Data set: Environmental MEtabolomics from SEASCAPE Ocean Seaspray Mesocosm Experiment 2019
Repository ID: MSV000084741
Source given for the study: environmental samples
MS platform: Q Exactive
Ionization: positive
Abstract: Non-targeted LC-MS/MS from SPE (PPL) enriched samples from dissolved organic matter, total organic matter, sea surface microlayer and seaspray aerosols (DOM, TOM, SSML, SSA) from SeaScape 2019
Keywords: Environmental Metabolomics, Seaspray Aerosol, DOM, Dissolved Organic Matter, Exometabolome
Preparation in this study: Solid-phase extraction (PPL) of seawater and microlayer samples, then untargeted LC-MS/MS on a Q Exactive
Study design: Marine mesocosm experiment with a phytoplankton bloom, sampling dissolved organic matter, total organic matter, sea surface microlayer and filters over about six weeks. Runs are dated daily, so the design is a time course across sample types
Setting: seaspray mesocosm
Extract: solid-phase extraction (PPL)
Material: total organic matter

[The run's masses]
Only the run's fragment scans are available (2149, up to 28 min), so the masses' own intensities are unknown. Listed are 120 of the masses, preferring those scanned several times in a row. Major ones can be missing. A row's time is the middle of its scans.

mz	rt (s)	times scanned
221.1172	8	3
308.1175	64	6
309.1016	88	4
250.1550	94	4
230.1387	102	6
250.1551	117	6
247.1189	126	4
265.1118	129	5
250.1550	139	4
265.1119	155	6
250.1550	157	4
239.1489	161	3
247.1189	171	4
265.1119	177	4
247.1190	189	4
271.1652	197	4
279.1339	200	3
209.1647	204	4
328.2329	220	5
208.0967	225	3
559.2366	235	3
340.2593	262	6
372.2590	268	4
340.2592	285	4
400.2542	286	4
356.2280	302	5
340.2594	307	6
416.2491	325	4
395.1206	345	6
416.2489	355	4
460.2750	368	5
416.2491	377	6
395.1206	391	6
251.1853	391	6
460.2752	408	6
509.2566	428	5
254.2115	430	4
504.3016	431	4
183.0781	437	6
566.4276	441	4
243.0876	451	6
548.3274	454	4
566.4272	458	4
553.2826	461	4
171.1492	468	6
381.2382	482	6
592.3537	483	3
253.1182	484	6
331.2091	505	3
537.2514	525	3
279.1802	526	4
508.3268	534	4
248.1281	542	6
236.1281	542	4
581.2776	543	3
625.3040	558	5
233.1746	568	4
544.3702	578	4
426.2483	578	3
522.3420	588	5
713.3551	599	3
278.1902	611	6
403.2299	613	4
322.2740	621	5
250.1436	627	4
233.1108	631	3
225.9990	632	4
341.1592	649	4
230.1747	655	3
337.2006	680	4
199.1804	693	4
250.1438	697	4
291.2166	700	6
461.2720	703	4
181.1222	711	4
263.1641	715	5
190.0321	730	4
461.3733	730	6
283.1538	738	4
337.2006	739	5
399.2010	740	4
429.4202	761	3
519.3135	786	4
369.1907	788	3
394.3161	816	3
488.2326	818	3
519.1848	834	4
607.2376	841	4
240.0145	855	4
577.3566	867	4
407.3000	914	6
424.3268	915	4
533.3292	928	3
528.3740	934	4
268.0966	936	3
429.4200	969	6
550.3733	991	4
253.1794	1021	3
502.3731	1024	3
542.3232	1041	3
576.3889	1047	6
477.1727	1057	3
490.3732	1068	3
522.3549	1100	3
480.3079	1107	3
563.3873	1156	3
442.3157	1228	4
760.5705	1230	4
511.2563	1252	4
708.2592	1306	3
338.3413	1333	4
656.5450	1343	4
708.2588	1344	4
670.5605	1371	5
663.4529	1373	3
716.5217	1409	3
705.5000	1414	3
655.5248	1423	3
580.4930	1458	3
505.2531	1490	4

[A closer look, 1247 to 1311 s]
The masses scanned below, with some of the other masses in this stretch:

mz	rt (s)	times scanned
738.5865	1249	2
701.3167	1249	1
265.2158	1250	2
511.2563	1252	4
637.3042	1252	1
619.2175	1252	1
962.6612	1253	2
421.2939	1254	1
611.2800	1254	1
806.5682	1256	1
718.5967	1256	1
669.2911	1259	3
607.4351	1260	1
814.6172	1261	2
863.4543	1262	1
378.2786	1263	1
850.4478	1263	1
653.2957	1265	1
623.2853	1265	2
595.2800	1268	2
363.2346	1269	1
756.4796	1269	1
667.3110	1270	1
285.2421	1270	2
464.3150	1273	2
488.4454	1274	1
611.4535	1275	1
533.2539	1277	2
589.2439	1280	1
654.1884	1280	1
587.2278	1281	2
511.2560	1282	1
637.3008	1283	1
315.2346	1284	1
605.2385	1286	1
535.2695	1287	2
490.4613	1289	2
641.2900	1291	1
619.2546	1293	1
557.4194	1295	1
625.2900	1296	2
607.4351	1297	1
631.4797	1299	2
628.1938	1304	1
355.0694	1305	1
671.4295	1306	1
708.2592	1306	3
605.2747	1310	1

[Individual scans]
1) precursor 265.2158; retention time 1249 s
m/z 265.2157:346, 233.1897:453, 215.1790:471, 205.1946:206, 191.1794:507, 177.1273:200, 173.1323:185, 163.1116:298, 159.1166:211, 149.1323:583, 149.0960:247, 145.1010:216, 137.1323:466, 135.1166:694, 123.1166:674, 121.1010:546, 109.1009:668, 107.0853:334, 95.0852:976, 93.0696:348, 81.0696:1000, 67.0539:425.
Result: Composition C17H29O2+; not identified further. Likely class: Fatty Acyls.
Fragment ions: 67.0539: C5H7+; 81.0696: C6H9+; 93.0696: C7H9+; 95.0852: C7H11+; 107.0853: C8H11+; 109.1009: C8H13+; 121.1010: C9H13+; 123.1166: C9H15+; 135.1166: C10H15+; 137.1323: C10H17+; 145.1010: C11H13+; 149.0960: C10H13O+; 149.1323: C11H17+; 163.1116: C11H15O+; 177.1273: C12H17O+ (C5H12O lost); 191.1794: C14H23+ (C3H6O2 lost); 205.1946: C15H25+ (C2H4O2 lost); 215.1790: C16H23+; 233.1897: C16H25O+ (CH4O lost); 265.2157: precursor

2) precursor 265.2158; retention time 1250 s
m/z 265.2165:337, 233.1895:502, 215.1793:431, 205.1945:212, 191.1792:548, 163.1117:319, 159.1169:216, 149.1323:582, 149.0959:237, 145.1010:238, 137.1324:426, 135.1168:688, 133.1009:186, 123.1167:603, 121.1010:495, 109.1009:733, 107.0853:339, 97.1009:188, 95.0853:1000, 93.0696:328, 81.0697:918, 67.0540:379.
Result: Composition C17H29O2+; not identified further. Likely class: Fatty Acyls.
Fragment ions: 67.0540: C5H7+; 81.0697: C6H9+; 93.0696: C7H9+; 95.0853: C7H11+; 97.1009: C7H13+; 107.0853: C8H11+; 109.1009: C8H13+; 121.1010: C9H13+; 123.1167: C9H15+; 133.1009: C10H13+; 135.1168: C10H15+; 137.1324: C10H17+; 145.1010: C11H13+; 149.0959: C10H13O+; 149.1323: C11H17+; 163.1117: C11H15O+; 191.1792: C14H23+ (C3H6O2 lost); 205.1945: C15H25+ (C2H4O2 lost); 215.1793: C16H23+; 233.1895: C16H25O+ (CH4O lost); 265.2165: precursor

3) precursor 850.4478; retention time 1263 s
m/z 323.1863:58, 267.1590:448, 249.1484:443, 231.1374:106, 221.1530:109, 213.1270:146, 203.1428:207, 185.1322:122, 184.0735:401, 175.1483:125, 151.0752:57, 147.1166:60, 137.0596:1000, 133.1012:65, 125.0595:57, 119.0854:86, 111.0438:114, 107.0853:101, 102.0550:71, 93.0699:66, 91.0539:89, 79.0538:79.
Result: Small ions: 147.1166 C11H15+, 137.0596 C8H9O2+, 133.1012 C10H13+, 125.0595 C7H9O2+, 119.0854 C9H11+, 111.0438 C6H7O2+, 107.0853 C8H11+, 102.0550 C4H8NO2+, 93.0699 C7H9+, 91.0539 C7H7+, 79.0538 C6H7+.

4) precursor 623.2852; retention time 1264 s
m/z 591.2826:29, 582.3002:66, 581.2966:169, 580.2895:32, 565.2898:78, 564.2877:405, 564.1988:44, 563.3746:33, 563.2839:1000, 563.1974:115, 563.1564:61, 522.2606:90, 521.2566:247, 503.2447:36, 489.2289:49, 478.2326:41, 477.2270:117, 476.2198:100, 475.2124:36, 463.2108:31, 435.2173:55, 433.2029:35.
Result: Tentative composition C36H39N4O6+. A better scan would help confirm this.

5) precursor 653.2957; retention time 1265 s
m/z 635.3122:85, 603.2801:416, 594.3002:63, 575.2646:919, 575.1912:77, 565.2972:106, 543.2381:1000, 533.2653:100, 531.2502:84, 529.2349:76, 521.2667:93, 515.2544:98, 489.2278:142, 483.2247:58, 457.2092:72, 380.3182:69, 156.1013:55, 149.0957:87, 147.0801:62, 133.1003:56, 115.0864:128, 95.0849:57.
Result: Small ions: 156.1013 C8H14NO2+, 149.0957 C10H13O+, 115.0864 C5H11N2O+, 95.0849 C7H11+.

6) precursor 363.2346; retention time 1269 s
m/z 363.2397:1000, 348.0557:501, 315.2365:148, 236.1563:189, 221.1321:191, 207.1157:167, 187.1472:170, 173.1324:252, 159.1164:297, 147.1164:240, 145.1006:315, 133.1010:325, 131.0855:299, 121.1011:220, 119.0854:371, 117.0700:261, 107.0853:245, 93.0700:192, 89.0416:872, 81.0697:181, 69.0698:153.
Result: Small ions: 173.1324 C13H17+, 159.1164 C12H15+, 147.1164 C11H15+, 145.1006 C11H13+, 133.1010 C10H13+, 131.0855 C10H11+, 121.1011 C9H13+, 119.0854 C9H11+, 117.0700 C9H9+, 107.0853 C8H11+, 93.0700 C7H9+, 81.0697 C6H9+, 69.0698 C5H9+.

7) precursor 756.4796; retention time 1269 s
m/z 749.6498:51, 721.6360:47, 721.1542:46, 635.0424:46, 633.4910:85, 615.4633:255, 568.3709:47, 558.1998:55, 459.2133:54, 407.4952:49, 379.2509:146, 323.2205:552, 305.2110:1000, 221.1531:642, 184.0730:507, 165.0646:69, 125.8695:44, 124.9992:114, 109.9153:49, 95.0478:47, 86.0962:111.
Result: Tentative composition C40H71NO10P+.
Fragment ions: 86.0962: C5H12N+; 124.9992: C2H6O4P+; 184.0730: C5H15NO4P+; 221.1531: C14H21O2+; 305.2110: C19H29O3+; 323.2205: C19H31O4+; 379.2509: C25H33NO2+•; 459.2133: C22H36O8P+; 615.4633: C38H63O6+

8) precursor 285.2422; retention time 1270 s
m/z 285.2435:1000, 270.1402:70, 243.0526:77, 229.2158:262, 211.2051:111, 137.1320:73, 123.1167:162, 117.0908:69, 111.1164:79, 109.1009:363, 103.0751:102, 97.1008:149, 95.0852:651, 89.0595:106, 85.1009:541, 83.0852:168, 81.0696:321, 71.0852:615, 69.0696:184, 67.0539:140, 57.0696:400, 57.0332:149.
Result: C17H33O3+; most likely C17H34O4 as [M+H-H2O]+. No structure assigned. Likely class: Glycerolipids.
Fragment ions: 57.0332: C3H5O+; 57.0696: C4H9+; 67.0539: C5H7+; 69.0696: C5H9+; 71.0852: C5H11+; 81.0696: C6H9+; 83.0852: C6H11+; 85.1009: C6H13+; 95.0852: C7H11+; 97.1008: C7H13+; 103.0751: C5H11O2+; 109.1009: C8H13+; 111.1164: C8H15+; 117.0908: C6H13O2+; 123.1167: C9H15+; 137.1320: C10H17+; 211.2051: C14H27O+ (C3H6O2 lost); 229.2158: C14H29O2+ (C3H4O lost); 285.2435: precursor

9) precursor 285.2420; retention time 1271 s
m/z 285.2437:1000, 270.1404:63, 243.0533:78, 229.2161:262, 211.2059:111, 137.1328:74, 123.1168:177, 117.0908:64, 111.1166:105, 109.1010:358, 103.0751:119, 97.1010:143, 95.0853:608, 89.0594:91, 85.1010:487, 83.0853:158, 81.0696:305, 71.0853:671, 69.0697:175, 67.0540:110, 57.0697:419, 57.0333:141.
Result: C17H33O3+; most likely C17H34O4 as [M+H-H2O]+. No structure assigned.
Fragment ions: 57.0333: C3H5O+; 57.0697: C4H9+; 67.0540: C5H7+; 69.0697: C5H9+; 71.0853: C5H11+; 81.0696: C6H9+; 83.0853: C6H11+; 85.1010: C6H13+; 95.0853: C7H11+; 97.1010: C7H13+; 103.0751: C5H11O2+; 109.1010: C8H13+; 111.1166: C8H15+; 117.0908: C6H13O2+; 123.1168: C9H15+; 137.1328: C10H17+; 211.2059: C14H27O+ (C3H6O2 lost); 229.2161: C14H29O2+ (C3H4O lost); 285.2437: precursor

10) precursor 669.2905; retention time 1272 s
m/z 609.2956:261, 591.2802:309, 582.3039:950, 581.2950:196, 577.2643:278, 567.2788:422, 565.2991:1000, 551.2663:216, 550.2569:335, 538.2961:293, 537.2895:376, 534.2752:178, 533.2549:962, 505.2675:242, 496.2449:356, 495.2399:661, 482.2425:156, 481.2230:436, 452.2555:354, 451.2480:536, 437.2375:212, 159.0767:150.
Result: Small ions: 159.0767 C6H11N2O3+.

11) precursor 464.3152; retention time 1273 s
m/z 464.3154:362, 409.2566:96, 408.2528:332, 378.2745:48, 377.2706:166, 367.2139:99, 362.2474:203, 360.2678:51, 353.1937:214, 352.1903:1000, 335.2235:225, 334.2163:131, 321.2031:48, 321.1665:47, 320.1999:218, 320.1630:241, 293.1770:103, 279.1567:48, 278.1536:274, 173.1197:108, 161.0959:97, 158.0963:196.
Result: Composition C30H42NO3+; not identified further.
Fragment ions: 158.0963: C11H12N+; 161.0959: C11H13O+; 173.1197: C12H15N+•; 278.1536: C19H20NO+; 293.1770: C20H23NO+•; 320.1630: C21H22NO2+; 320.1999: C22H26NO+; 334.2163: C23H28NO+; 335.2235: C23H29NO+•; 352.1903: C22H26NO3+; 360.2678: C26H34N+; 362.2474: C25H32NO+; 377.2706: C26H35NO+•; 408.2528: C26H34NO3+ (C4H8 lost); 464.3154: precursor

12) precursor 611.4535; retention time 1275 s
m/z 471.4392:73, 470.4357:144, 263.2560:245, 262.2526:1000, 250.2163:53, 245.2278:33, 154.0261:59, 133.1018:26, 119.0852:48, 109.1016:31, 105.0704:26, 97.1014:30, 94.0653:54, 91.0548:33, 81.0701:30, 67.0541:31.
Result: Tentative composition C34H64N2O5P+. This ion alone may not settle the call.
Fragment ions: 94.0653: C6H8N+; 119.0852: C9H11+; 154.0261: C3H9NO4P+; 250.2163: C16H28NO+; 262.2526: C18H32N+; 470.4357: C32H56NO+

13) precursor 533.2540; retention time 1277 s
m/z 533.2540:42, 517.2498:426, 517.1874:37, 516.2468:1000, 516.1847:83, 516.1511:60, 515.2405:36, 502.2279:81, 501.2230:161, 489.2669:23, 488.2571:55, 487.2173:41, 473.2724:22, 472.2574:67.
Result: Tentative composition C33H33N4O3+. Some main peaks are unassigned, so the spectrum may be mixed.

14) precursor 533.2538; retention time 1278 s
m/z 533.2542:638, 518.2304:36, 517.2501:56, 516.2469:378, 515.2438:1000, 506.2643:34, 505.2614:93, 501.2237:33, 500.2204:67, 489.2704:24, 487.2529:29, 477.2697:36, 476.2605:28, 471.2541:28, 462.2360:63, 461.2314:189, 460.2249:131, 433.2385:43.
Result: Tentative composition C33H33N4O3+.
Fragment ions: 433.2385: C29H29N4+; 461.2314: C30H29N4O+ (C3H4O2 lost); 515.2438: C33H31N4O2+ (H2O lost); 533.2542: precursor

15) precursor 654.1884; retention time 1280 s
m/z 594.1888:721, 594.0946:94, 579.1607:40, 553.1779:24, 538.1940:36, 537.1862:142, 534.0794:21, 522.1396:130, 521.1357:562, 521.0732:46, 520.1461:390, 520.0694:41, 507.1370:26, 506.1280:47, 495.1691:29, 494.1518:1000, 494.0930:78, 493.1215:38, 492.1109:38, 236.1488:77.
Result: Formula candidates: C33H31F3N3O6S+, score 0.24.

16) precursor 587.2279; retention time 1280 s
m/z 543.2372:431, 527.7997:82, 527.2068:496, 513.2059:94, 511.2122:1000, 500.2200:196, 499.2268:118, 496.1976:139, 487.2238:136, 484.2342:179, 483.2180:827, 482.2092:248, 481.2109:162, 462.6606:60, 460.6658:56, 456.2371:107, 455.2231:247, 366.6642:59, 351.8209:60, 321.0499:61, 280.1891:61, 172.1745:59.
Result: C35H31N4O5+; most likely C35H30N4O5 as [M+H]+. No structure assigned. Likely class: Tetrapyrroles and derivatives.
Fragment ions: 321.0499: C17H9N2O5+; 455.2231: C31H27N4+; 483.2180: C32H27N4O+; 496.1976: C30H28N2O5+•; 499.2268: C33H29N3O2+•; 511.2122: C33H27N4O2+ (C2H4O3 lost); 527.2068: C33H27N4O3+ (C2H4O2 lost); 543.2372: C34H31N4O3+ (CO2 lost)

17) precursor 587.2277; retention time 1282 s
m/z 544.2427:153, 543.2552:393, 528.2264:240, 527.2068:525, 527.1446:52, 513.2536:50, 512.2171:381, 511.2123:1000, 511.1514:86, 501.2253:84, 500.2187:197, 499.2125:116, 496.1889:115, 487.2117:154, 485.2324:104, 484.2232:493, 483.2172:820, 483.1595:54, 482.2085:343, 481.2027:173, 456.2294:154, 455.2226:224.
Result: Tentative composition C35H31N4O5+. A better scan would help confirm this.
Chance of each structure for C35H30N4O5 [M+H]+: C=CC1=C(C)c2cc3[nH]c(c(C=CC(=O)O)c3C)c3c4nc(cc5[nH]c(cc1n2)c(C)c5C=C)C(C)=C4C(=O)C3C(=O)OC: 27%; none of these: 73%
Fragment ions: 456.2294: C31H28N4+•; 481.2027: C32H25N4O+; 485.2324: C32H29N4O+; 487.2117: C31H27N4O2+; 499.2125: C32H27N4O2+ (C3H4O3 lost); 511.2123: C33H27N4O2+ (C2H4O3 lost); 527.2068: C33H27N4O3+ (C2H4O2 lost); 528.2264: C34H30N3O3+ (CHNO2 lost)

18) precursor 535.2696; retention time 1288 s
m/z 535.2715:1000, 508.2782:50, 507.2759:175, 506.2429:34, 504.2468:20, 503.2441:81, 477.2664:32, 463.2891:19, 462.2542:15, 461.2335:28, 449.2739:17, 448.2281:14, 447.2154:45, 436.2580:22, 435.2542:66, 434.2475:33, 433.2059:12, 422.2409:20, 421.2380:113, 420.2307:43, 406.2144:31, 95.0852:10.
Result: C33H35N4O3+; most likely C33H34N4O3 as [M+H]+. No structure assigned. Likely class: Tetrapyrroles and derivatives.
Fragment ions: 95.0852: C7H11+; 406.2144: C27H26N4+•; 420.2307: C30H30NO+; 421.2380: C28H29N4+; 434.2475: C31H32NO+; 435.2542: C29H31N4+; 448.2281: C31H30NO2+ (C2H5N3O lost); 461.2335: C30H29N4O+ (C3H6O2 lost); 462.2542: C31H32N3O+ (C2H3NO2 lost); 503.2441: C32H31N4O2+ (CH4O lost); 506.2429: C32H32N3O3+ (CH3N lost); 507.2759: C32H35N4O2+ (CO lost); 535.2715: precursor

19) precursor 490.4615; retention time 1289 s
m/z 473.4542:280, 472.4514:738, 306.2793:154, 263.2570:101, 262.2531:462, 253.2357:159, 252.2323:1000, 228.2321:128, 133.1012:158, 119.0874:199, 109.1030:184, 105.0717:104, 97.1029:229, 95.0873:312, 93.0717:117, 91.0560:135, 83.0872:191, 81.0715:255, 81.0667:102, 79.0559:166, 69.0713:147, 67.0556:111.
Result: Likely the lipid Cer 32:2;O2 (C32H61NO3, [M+H-H2O]+).

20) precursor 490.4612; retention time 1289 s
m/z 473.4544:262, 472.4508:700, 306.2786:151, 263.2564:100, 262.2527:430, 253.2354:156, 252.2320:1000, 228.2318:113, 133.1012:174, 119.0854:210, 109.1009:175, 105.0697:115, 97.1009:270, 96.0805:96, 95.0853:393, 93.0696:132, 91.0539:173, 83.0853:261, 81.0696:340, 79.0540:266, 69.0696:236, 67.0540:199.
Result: Composition C32H60NO2+; not identified further.
Fragment ions: 67.0540: C5H7+; 69.0696: C5H9+; 79.0540: C6H7+; 81.0696: C6H9+; 83.0853: C6H11+; 91.0539: C7H7+; 93.0696: C7H9+; 95.0853: C7H11+; 96.0805: C6H10N+; 97.1009: C7H13+; 105.0697: C8H9+; 109.1009: C8H13+; 119.0854: C9H11+; 133.1012: C10H13+; 228.2318: C14H30NO+; 252.2320: C16H30NO+; 262.2527: C18H32N+; 306.2786: C20H36NO+; 472.4508: C32H58NO+ (H2O lost)

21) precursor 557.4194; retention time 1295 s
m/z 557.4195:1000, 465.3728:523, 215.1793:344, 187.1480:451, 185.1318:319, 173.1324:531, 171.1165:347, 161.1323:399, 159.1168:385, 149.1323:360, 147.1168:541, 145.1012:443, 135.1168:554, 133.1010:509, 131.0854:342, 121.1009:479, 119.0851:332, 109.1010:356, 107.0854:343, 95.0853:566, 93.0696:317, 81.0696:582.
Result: Composition C35H57O5+; not identified further.
Fragment ions: 81.0696: C6H9+; 93.0696: C7H9+; 95.0853: C7H11+; 107.0854: C8H11+; 109.1010: C8H13+; 119.0851: C9H11+; 121.1009: C9H13+; 131.0854: C10H11+; 133.1010: C10H13+; 135.1168: C10H15+; 145.1012: C11H13+; 147.1168: C11H15+; 149.1323: C11H17+; 159.1168: C12H15+; 161.1323: C12H17+; 171.1165: C13H15+; 173.1324: C13H17+; 185.1318: C14H17+; 187.1480: C14H19+; 215.1793: C16H23+; 465.3728: C32H49O2+ (C3H8O3 lost); 557.4195: precursor

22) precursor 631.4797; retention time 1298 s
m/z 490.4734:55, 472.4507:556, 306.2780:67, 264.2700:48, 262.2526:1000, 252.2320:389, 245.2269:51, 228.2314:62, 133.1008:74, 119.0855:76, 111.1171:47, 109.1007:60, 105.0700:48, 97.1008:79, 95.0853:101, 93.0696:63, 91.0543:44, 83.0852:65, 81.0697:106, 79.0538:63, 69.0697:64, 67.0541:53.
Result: Lipid PE-Cer 32:2;O2 (C34H67N2O6P, [M+H]+); chains and positions are not fixed.
Fragment ions: 67.0541: C5H7+; 69.0697: C5H9+; 79.0538: C6H7+; 81.0697: C6H9+; 83.0852: C6H11+; 91.0543: C7H7+; 93.0696: C7H9+; 95.0853: C7H11+; 97.1008: C7H13+; 105.0700: C8H9+; 109.1007: C8H13+; 111.1171: C8H15+; 119.0855: C9H11+; 133.1008: C10H13+; 228.2314: C14H30NO+; 245.2269: C18H29+; 252.2320: C16H30NO+; 262.2526: C18H32N+; 306.2780: C20H36NO+; 472.4507: C32H58NO+

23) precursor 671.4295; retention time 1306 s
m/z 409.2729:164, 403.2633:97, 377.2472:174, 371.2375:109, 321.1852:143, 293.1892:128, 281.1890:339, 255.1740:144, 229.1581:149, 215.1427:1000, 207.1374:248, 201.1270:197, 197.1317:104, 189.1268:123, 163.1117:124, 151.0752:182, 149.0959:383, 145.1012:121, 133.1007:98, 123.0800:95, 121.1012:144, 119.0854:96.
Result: Tentative composition C43H59O6+.
Fragment ions: 119.0854: C9H11+; 121.1012: C9H13+; 123.0800: C8H11O+; 133.1007: C10H13+; 145.1012: C11H13+; 149.0959: C10H13O+; 151.0752: C9H11O2+; 163.1117: C11H15O+; 189.1268: C13H17O+; 197.1317: C15H17+; 201.1270: C14H17O+; 207.1374: C13H19O2+; 215.1427: C15H19O+; 229.1581: C16H21O+; 255.1740: C18H23O+; 281.1890: C20H25O+; 293.1892: C21H25O+; 321.1852: C22H25O2+; 371.2375: C27H31O+; 377.2472: C26H33O2+; 403.2633: C28H35O2+; 409.2729: C27H37O3+

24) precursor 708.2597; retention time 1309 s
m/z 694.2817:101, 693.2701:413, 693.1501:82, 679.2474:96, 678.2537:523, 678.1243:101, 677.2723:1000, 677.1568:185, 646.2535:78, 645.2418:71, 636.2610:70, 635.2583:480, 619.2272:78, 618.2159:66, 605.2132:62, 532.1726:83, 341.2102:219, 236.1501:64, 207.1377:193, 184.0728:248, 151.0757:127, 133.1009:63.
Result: Small ions: 151.0757 C9H11O2+, 133.1009 C10H13+.

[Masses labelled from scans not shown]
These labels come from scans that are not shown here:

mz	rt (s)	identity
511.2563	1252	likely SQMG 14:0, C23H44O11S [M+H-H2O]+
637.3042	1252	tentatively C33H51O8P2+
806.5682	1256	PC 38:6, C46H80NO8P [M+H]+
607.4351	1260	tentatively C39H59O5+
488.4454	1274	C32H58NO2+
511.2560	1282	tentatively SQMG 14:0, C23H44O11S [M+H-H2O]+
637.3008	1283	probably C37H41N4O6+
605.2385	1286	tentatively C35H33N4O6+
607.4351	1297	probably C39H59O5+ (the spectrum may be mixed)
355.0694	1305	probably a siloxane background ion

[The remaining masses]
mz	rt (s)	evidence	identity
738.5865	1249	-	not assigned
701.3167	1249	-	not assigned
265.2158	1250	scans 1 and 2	C17H29O2+
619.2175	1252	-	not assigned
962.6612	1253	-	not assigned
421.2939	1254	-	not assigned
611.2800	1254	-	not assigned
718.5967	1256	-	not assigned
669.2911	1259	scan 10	not assigned
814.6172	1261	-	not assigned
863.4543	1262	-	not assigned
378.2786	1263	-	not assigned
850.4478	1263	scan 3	not assigned
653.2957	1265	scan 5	not assigned
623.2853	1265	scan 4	tentatively C36H39N4O6+
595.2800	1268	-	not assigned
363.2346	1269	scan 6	not assigned
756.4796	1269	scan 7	tentatively C40H71NO10P+
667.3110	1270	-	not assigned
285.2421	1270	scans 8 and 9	probably C17H34O4 [M+H-H2O]+
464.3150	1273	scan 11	C30H42NO3+
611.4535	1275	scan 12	tentatively C34H64N2O5P+
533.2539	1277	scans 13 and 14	tentatively C33H33N4O3+ (the spectrum may be mixed)
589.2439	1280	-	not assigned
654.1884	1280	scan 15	not assigned
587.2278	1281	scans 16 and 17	probably C35H30N4O5 [M+H]+
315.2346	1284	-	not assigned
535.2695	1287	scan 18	probably C33H34N4O3 [M+H]+
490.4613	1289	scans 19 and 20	likely Cer 32:2;O2, C32H61NO3 [M+H-H2O]+
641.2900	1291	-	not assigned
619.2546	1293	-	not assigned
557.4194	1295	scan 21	C35H57O5+
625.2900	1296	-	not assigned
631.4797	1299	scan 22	PE-Cer 32:2;O2, C34H67N2O6P [M+H]+
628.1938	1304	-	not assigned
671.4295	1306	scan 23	tentatively C43H59O6+
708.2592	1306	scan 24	not assigned
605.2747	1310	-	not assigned